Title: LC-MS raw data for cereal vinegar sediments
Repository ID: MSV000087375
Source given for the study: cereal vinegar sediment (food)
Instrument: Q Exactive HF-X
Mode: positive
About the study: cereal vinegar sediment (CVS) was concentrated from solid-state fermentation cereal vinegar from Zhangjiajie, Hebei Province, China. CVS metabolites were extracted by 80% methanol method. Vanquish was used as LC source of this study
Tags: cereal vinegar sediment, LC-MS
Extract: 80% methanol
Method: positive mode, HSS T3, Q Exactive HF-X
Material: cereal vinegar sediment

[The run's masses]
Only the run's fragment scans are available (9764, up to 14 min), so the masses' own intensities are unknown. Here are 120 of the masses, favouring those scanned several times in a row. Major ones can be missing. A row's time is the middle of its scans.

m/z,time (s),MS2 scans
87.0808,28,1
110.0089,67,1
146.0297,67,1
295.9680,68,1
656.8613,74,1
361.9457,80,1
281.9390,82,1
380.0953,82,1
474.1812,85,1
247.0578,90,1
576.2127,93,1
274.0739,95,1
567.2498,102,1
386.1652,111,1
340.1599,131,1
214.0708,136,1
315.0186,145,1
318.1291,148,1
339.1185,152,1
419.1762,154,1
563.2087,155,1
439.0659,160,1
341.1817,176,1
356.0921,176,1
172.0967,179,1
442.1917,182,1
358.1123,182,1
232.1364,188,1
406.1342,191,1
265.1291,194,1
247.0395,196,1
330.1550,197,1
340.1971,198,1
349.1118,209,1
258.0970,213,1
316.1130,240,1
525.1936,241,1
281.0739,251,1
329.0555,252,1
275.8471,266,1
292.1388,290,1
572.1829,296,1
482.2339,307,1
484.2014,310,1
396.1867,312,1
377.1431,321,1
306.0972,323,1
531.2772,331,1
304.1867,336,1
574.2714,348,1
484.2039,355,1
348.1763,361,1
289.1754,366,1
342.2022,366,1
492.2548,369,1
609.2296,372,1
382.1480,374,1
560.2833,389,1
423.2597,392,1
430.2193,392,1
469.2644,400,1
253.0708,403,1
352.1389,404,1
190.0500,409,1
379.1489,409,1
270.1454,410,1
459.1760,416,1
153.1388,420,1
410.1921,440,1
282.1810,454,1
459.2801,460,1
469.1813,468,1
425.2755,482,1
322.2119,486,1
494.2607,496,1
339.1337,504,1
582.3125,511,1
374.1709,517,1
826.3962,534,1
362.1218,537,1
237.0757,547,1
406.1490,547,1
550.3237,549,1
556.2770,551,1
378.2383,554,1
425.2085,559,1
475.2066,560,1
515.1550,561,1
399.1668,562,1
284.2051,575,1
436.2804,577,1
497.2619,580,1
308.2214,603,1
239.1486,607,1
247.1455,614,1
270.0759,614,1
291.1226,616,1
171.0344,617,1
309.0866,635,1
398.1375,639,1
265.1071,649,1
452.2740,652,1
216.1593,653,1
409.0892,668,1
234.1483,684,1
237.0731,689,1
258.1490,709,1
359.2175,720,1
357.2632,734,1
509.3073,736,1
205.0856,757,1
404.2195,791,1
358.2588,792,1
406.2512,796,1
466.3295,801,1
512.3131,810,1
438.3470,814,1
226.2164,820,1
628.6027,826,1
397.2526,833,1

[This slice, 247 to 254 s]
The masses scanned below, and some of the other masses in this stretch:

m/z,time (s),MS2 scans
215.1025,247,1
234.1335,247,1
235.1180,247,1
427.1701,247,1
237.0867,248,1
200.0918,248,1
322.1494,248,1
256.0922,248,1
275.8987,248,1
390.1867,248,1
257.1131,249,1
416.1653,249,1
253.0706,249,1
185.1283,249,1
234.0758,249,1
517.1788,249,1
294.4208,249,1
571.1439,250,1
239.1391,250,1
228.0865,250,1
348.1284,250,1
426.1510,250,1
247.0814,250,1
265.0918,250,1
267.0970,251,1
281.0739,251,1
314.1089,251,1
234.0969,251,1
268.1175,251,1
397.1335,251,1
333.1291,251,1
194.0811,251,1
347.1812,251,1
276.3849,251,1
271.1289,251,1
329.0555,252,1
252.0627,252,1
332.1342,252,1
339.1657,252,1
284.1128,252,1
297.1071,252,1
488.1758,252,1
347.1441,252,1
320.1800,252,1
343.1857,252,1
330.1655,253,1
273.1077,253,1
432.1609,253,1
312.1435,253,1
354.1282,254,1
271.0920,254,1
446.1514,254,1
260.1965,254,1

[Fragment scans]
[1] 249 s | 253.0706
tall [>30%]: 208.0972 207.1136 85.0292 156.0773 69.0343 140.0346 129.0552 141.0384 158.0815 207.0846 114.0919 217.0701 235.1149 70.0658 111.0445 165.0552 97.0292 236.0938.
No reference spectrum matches. No formula scored well. Low-mass fragments fit 156.0773 C6H10N3O2+, 129.0552 C6H9O3+, 111.0445 C6H7O2+, 97.0292 C5H5O2+, 85.0292 C4H5O2+, 70.0658 C4H8N+, 69.0343 C4H5O+. Often a marker: 70.0658 (proline immonium); isomers are possible.

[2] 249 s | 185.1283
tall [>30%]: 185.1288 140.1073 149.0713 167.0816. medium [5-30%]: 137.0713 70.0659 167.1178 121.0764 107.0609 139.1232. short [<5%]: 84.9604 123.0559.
Ion formula C9H17N2O2+; adduct and structure open.
Assigned peaks:
  70.0659: C4H8N+
  107.0609: C6H7N2+
  121.0764: C7H9N2+
  137.0713: C7H9N2O+
  139.1232: C8H15N2+ (CH2O2 lost)
  140.1073: C8H14NO+ (CH3NO lost)
  167.1178: C9H15N2O+ (H2O lost)
  185.1288: C9H17N2O2+ precursor

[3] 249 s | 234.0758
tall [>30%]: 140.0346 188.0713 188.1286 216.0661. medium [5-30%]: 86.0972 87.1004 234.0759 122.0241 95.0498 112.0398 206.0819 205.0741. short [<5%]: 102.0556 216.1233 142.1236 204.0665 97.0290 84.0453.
Ion formula C12H12NO4+; adduct and structure open.
Assigned peaks:
  95.0498: C6H7O+
  102.0556: C4H8NO2+
  112.0398: C5H6NO2+
  122.0241: C6H4NO2+
  140.0346: C6H6NO3+ (C6H6O lost)
  188.0713: C11H10NO2+ (CH2O2 lost)
  206.0819: C11H12NO3+ (CO lost)
  216.0661: C12H10NO3+ (H2O lost)
  234.0759: C12H12NO4+ precursor

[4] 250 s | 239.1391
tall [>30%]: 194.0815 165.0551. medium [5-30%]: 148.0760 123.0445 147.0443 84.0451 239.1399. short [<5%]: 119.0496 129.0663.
Tentatively NCCCNC(Cc1ccc(O)cc1)C(=O)O or a related isomer (C12H18N2O3, [M+H]+). Class: Carboxylic acids and derivatives.
Ranked candidates for C12H18N2O3 [M+H]+:
  0.49 NCCCNC(Cc1ccc(O)cc1)C(=O)O
  0.51 none of these
Assigned peaks:
  84.0451: C4H6NO+
  119.0496: C8H7O+
  123.0445: C7H7O2+
  147.0443: C9H7O2+
  148.0760: C9H10NO+ (C3H9NO2 lost)
  165.0551: C9H9O3+ (C3H10N2 lost)
  194.0815: C10H12NO3+ (C2H7N lost)
  239.1399: C12H19N2O3+ precursor

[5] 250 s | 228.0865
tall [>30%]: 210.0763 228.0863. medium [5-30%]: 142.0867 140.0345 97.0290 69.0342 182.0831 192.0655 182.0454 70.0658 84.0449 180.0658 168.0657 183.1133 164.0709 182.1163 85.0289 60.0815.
Likely formula C10H13NO5 ([M+H]+, ion C10H14NO5+).
Assigned peaks:
  60.0815: C3H10N+
  69.0342: C4H5O+
  70.0658: C4H8N+
  84.0449: C4H6NO+
  85.0289: C4H5O2+
  97.0290: C5H5O2+
  140.0345: C6H6NO3+ (C4H8O2 lost)
  142.0867: C7H12NO2+ (C3H2O3 lost)
  164.0709: C9H10NO2+ (CH2O2 + H2O lost)
  168.0657: C8H10NO3+ (C2H4O2 lost)
  180.0658: C9H10NO3+ (CH4O2 lost)
  182.0454: C8H8NO4+ (C2H6O lost)
  192.0655: C10H10NO3+ (2 H2O lost)
  210.0763: C10H12NO4+ (H2O lost)
  228.0863: C10H14NO5+ precursor

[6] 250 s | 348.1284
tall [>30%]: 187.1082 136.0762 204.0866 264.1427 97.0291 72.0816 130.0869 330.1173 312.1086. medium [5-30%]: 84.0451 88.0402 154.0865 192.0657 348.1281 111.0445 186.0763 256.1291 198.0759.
Ion formula probably C14H22NO9+. May be an in-source fragment.
Assigned peaks:
  72.0816: C4H10N+
  84.0451: C4H6NO+
  88.0402: C3H6NO2+
  97.0291: C5H5O2+
  111.0445: C6H7O2+
  130.0869: C6H12NO2+
  136.0762: C8H10NO+
  154.0865: C8H12NO2+
  186.0763: C8H12NO4+
  204.0866: C8H14NO5+
  312.1086: C14H18NO7+ (2 H2O lost)
  348.1281: C14H22NO9+ precursor

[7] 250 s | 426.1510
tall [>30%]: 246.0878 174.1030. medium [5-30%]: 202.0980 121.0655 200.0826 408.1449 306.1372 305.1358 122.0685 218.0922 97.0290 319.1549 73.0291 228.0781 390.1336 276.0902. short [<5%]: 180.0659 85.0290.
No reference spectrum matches. No formula scored well. Mass differences fit C6H12O6 to 246.0878. Low-mass fragments fit 174.1030 C10H12N3+, 121.0655 C8H9O+, 97.0290 C5H5O2+, 73.0291 C3H5O2+.

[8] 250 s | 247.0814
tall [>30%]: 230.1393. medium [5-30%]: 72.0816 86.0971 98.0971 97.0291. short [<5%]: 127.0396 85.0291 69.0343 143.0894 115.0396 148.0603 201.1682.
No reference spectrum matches. No formula scored well. Low-mass fragments fit 97.0291 C5H5O2+, 72.0816 C4H10N+.

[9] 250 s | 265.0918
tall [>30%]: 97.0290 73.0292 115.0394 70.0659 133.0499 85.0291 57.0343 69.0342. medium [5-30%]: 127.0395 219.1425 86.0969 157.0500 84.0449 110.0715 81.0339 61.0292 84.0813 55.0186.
The ion at 133.0499 would be the monomer if this is a proton-bound dimer. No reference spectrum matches. No formula scored well. Mass differences fit C5H8O4 to 133.0499, C6H12O6 to 85.0291. Low-mass fragments fit 127.0395 C6H7O3+, 115.0394 C5H7O3+, 110.0715 C5H8N3+, 97.0290 C5H5O2+, 86.0969 C5H12N+, 85.0291 C4H5O2+, 84.0813 C5H10N+, 84.0449 C4H6NO+, 81.0339 C5H5O+, 73.0292 C3H5O2+, 70.0659 C4H8N+, 69.0342 C4H5O+, 61.0292 C2H5O2+, 57.0343 C3H5O+, 55.0186 C3H3O+. Often a marker: 86.0969 (leucine or isoleucine immonium), 84.0449 (glutamate or glutamine fragment), 70.0659 (proline immonium); isomers are possible.

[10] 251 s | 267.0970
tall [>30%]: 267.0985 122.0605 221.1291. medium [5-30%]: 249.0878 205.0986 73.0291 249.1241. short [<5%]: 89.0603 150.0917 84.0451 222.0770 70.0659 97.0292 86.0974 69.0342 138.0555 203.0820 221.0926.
Likely formula C12H14N2O5 ([M+H]+, ion C12H15N2O5+).
Assigned peaks:
  69.0342: C4H5O+
  70.0659: C4H8N+
  73.0291: C3H5O2+
  84.0451: C4H6NO+
  89.0603: C4H9O2+
  97.0292: C5H5O2+
  122.0605: C7H8NO+
  138.0555: C7H8NO2+
  150.0917: C9H12NO+
  203.0820: C11H11N2O2+ (CH2O2 + H2O lost)
  205.0986: C11H13N2O2+ (CH2O3 lost)
  221.0926: C11H13N2O3+ (CH2O2 lost)
  222.0770: C11H12NO4+ (CH3NO lost)
  249.0878: C12H13N2O4+ (H2O lost)
  267.0985: C12H15N2O5+ precursor

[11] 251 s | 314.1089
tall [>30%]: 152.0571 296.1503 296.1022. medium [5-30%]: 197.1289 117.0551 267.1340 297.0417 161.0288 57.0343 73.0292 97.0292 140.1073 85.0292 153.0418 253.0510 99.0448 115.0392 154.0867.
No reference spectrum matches. No formula scored well. Mass differences fit C6H10O5 to 152.0571. Low-mass fragments fit 117.0551 C5H9O3+, 115.0392 C5H7O3+, 99.0448 C5H7O2+, 97.0292 C5H5O2+, 85.0292 C4H5O2+, 73.0292 C3H5O2+, 57.0343 C3H5O+.

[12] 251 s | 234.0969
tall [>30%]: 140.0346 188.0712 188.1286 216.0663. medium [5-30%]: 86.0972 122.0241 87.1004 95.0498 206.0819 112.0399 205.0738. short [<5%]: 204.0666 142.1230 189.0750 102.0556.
Ion formula probably C9H16NO6+. May be an in-source fragment. Much of the strong signal is not assigned to this ion.

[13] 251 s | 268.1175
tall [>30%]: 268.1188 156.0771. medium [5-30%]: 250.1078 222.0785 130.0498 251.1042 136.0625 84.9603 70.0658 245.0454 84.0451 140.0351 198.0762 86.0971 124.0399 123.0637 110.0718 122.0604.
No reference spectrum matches. No formula scored well. Mass differences fit H2O to 250.1078, C6H10O4 to 122.0604. Low-mass fragments fit 140.0351 C6H6NO3+, 136.0625 C5H6N5+, 124.0399 C6H6NO2+, 122.0604 C7H8NO+, 110.0718 C5H8N3+, 86.0971 C5H12N+, 84.0451 C4H6NO+, 70.0658 C4H8N+. Often a marker: 136.0625 (protonated adenine), 110.0718 (histidine immonium), 86.0971 (leucine or isoleucine immonium); isomers are possible.

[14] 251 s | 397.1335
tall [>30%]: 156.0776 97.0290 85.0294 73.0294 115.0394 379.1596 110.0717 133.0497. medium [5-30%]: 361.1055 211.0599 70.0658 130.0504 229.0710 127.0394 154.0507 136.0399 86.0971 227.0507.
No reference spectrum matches. No formula scored well. Mass differences fit C12H20O10 to 73.0294. Low-mass fragments fit 156.0776 C6H10N3O2+, 154.0507 C7H8NO3+, 130.0504 C5H8NO3+, 127.0394 C6H7O3+, 115.0394 C5H7O3+, 110.0717 C5H8N3+, 97.0290 C5H5O2+, 86.0971 C5H12N+, 85.0294 C4H5O2+, 70.0658 C4H8N+. Often a marker: 110.0717 (histidine immonium), 86.0971 (leucine or isoleucine immonium), 70.0658 (proline immonium); isomers are possible.

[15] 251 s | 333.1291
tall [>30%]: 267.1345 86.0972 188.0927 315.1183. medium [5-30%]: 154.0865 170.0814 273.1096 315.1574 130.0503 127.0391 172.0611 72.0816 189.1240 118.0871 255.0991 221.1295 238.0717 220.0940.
Ion formula probably C13H21N2O8+.
Assigned peaks:
  72.0816: C4H10N+
  86.0972: C5H12N+
  118.0871: C5H12NO2+
  127.0391: C6H7O3+
  130.0503: C5H8NO3+
  154.0865: C8H12NO2+
  170.0814: C8H12NO3+
  172.0611: C7H10NO4+
  188.0927: C8H14NO4+
  189.1240: C8H17N2O3+
  221.1295: C12H17N2O2+
  238.0717: C11H12NO5+
  255.0991: C11H15N2O5+ (C2H6O3 lost)
  273.1096: C11H17N2O6+ (C2H4O2 lost)

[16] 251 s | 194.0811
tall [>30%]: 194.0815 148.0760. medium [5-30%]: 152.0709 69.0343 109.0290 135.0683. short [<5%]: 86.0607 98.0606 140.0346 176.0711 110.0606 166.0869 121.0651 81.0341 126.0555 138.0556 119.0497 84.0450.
Ion formula C10H12NO3+; adduct and structure open. May be an in-source fragment.
Assigned peaks:
  69.0343: C4H5O+
  81.0341: C5H5O+
  86.0607: C4H8NO+
  98.0606: C5H8NO+ (C5H4O2 lost)
  109.0290: C6H5O2+ (C4H7NO lost)
  110.0606: C6H8NO+ (C4H4O2 lost)
  119.0497: C8H7O+ (C2H5NO2 lost)
  121.0651: C8H9O+ (C2H3NO2 lost)
  126.0555: C6H8NO2+ (C4H4O lost)
  135.0683: C8H9NO+•
  138.0556: C7H8NO2+ (C3H4O lost)
  140.0346: C6H6NO3+ (C4H6 lost)
  148.0760: C9H10NO+ (CH2O2 lost)
  152.0709: C8H10NO2+ (C2H2O lost)
  166.0869: C9H12NO2+ (CO lost)
  176.0711: C10H10NO2+ (H2O lost)
  194.0815: C10H12NO3+ precursor

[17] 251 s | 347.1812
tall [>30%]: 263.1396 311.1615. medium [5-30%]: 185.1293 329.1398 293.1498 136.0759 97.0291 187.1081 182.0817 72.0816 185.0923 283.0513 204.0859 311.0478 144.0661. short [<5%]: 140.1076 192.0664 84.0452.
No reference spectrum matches. Formula candidates: C15H27N2O7+ 0.46. Mass differences fit 2 H2O to 311.1615, C6H10O5 to 185.1293. Low-mass fragments fit 144.0661 C6H10NO3+, 136.0759 C8H10NO+, 97.0291 C5H5O2+, 72.0816 C4H10N+.

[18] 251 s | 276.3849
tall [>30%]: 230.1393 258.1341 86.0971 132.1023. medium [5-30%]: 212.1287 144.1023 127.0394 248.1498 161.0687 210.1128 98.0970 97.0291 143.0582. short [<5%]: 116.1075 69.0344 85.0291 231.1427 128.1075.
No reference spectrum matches. No formula scored well.

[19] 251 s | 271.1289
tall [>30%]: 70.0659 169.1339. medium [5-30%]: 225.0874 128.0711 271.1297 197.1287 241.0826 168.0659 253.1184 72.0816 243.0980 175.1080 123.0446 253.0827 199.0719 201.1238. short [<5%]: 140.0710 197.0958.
Ion formula C12H19N2O5+; adduct and structure open.
Assigned peaks:
  70.0659: C4H8N+
  72.0816: C4H10N+
  123.0446: C7H7O2+
  128.0711: C6H10NO2+
  140.0710: C7H10NO2+
  168.0659: C8H10NO3+
  169.1339: C9H17N2O+
  175.1080: C7H15N2O3+ (C5H4O2 lost)
  197.1287: C10H17N2O2+ (C2H2O3 lost)
  199.0719: C8H11N2O4+ (C4H8O lost)
  201.1238: C9H17N2O3+ (C3H2O2 lost)
  225.0874: C10H13N2O4+ (C2H6O lost)
  241.0826: C10H13N2O5+ (C2H6 lost)
  243.0980: C10H15N2O5+ (C2H4 lost)
  271.1297: C12H19N2O5+ precursor

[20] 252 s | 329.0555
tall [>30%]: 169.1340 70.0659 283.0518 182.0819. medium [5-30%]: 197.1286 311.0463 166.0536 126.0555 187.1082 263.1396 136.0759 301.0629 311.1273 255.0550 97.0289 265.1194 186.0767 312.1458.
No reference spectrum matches. No formula scored well. Mass differences fit H2O to 311.0463, CO to 301.0629, CH2O2 to 283.0518. Low-mass fragments fit 136.0759 C8H10NO+, 126.0555 C6H8NO2+, 97.0289 C5H5O2+, 70.0659 C4H8N+. Often a marker: 136.0759 (tyrosine immonium), 70.0659 (proline immonium); isomers are possible.

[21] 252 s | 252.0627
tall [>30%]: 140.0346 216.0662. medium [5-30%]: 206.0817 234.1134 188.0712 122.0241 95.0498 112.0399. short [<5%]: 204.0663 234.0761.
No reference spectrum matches. No formula scored well. Low-mass fragments fit 140.0346 C6H6NO3+, 112.0399 C5H6NO2+, 95.0498 C6H7O+.

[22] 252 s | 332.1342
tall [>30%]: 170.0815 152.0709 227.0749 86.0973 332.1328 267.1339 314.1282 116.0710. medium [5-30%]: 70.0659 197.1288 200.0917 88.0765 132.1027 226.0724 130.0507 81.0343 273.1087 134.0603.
Likely formula C14H21NO8 ([M+H]+, ion C14H22NO8+).
Assigned peaks:
  70.0659: C4H8N+
  81.0343: C5H5O+
  86.0973: C5H12N+
  88.0765: C4H10NO+
  116.0710: C5H10NO2+
  130.0507: C5H8NO3+
  132.1027: C6H14NO2+
  134.0603: C8H8NO+
  152.0709: C8H10NO2+
  170.0815: C8H12NO3+
  200.0917: C9H14NO4+
  226.0724: C10H12NO5+
  332.1328: C14H22NO8+ precursor

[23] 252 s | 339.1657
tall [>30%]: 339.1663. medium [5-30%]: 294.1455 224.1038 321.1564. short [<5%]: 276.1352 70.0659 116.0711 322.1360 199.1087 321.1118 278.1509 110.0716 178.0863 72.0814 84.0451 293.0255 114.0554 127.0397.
Likely formula C15H22N4O5 ([M+H]+, ion C15H23N4O5+).
Assigned peaks:
  70.0659: C4H8N+
  72.0814: C4H10N+
  84.0451: C4H6NO+
  110.0716: C5H8N3+
  116.0711: C5H10NO2+
  178.0863: C10H12NO2+
  199.1087: C9H15N2O3+
  224.1038: C10H14N3O3+
  276.1352: C14H18N3O3+ (CH5NO2 lost)
  278.1509: C14H20N3O3+ (CH3NO2 lost)
  294.1455: C14H20N3O4+ (CH3NO lost)
  321.1564: C15H21N4O4+ (H2O lost)
  339.1663: C15H23N4O5+ precursor

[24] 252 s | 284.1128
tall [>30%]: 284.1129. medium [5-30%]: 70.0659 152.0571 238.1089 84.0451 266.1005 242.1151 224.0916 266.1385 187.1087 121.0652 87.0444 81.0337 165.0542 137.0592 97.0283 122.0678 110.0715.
Likely formula C13H17NO6 ([M+H]+, ion C13H18NO6+). Class: Carboxylic acids and derivatives.
Ranked candidates for C13H17NO6 [M+H]+:
  0.11 CC(O)C(NC(Cc1ccc(O)cc1)C(=O)O)C(=O)O
  0.89 none of these
Assigned peaks:
  70.0659: C4H8N+
  81.0337: C5H5O+
  84.0451: C4H6NO+
  87.0444: C4H7O2+
  97.0283: C5H5O2+
  121.0652: C8H9O+
  238.1089: C12H16NO4+ (CH2O2 lost)
  242.1151: C12H18O5+•
  284.1129: C13H18NO6+ precursor

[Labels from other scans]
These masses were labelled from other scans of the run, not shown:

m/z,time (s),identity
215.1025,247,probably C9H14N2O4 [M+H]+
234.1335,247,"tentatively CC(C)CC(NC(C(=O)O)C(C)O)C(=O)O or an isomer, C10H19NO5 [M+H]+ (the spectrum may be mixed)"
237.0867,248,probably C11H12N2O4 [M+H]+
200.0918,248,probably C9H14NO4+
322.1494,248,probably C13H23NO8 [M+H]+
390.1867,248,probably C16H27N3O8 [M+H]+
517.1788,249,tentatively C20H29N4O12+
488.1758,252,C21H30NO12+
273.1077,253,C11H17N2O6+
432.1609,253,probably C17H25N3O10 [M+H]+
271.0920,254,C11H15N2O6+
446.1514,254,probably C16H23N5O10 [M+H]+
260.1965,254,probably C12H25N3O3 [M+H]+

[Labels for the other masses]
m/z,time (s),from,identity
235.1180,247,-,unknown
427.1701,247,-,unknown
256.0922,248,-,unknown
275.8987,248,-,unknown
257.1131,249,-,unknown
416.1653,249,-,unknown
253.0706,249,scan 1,unknown
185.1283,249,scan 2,C9H17N2O2+
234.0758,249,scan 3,C12H12NO4+
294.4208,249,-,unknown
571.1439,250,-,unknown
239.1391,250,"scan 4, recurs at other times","tentatively NCCCNC(Cc1ccc(O)cc1)C(=O)O or an isomer, C12H18N2O3 [M+H]+ (perhaps background, or a peak's tail)"
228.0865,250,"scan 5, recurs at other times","probably C10H13NO5 [M+H]+ (perhaps background, or a peak's tail)"
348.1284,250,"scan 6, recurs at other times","tentatively C14H22NO9+ (perhaps background, or a peak's tail)"
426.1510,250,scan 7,unknown
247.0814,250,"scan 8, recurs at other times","unknown (perhaps background, or a peak's tail)"
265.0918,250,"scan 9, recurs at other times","unknown (perhaps background, or a peak's tail)"
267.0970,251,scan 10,probably C12H14N2O5 [M+H]+
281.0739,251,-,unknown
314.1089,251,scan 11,unknown
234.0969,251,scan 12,tentatively C9H16NO6+ (the spectrum may be mixed)
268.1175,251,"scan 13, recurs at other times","unknown (perhaps background, or a peak's tail)"
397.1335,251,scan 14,unknown
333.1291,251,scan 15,tentatively C13H21N2O8+
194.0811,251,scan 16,C10H12NO3+
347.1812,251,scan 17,unknown
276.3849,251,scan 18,unknown
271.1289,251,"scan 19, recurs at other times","C12H19N2O5+ (perhaps background, or a peak's tail)"
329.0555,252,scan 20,unknown
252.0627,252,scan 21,unknown
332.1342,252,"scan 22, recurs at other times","probably C14H21NO8 [M+H]+ (perhaps background, or a peak's tail)"
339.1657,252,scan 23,probably C15H22N4O5 [M+H]+
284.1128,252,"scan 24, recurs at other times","probably C13H17NO6 [M+H]+ (perhaps background, or a peak's tail)"
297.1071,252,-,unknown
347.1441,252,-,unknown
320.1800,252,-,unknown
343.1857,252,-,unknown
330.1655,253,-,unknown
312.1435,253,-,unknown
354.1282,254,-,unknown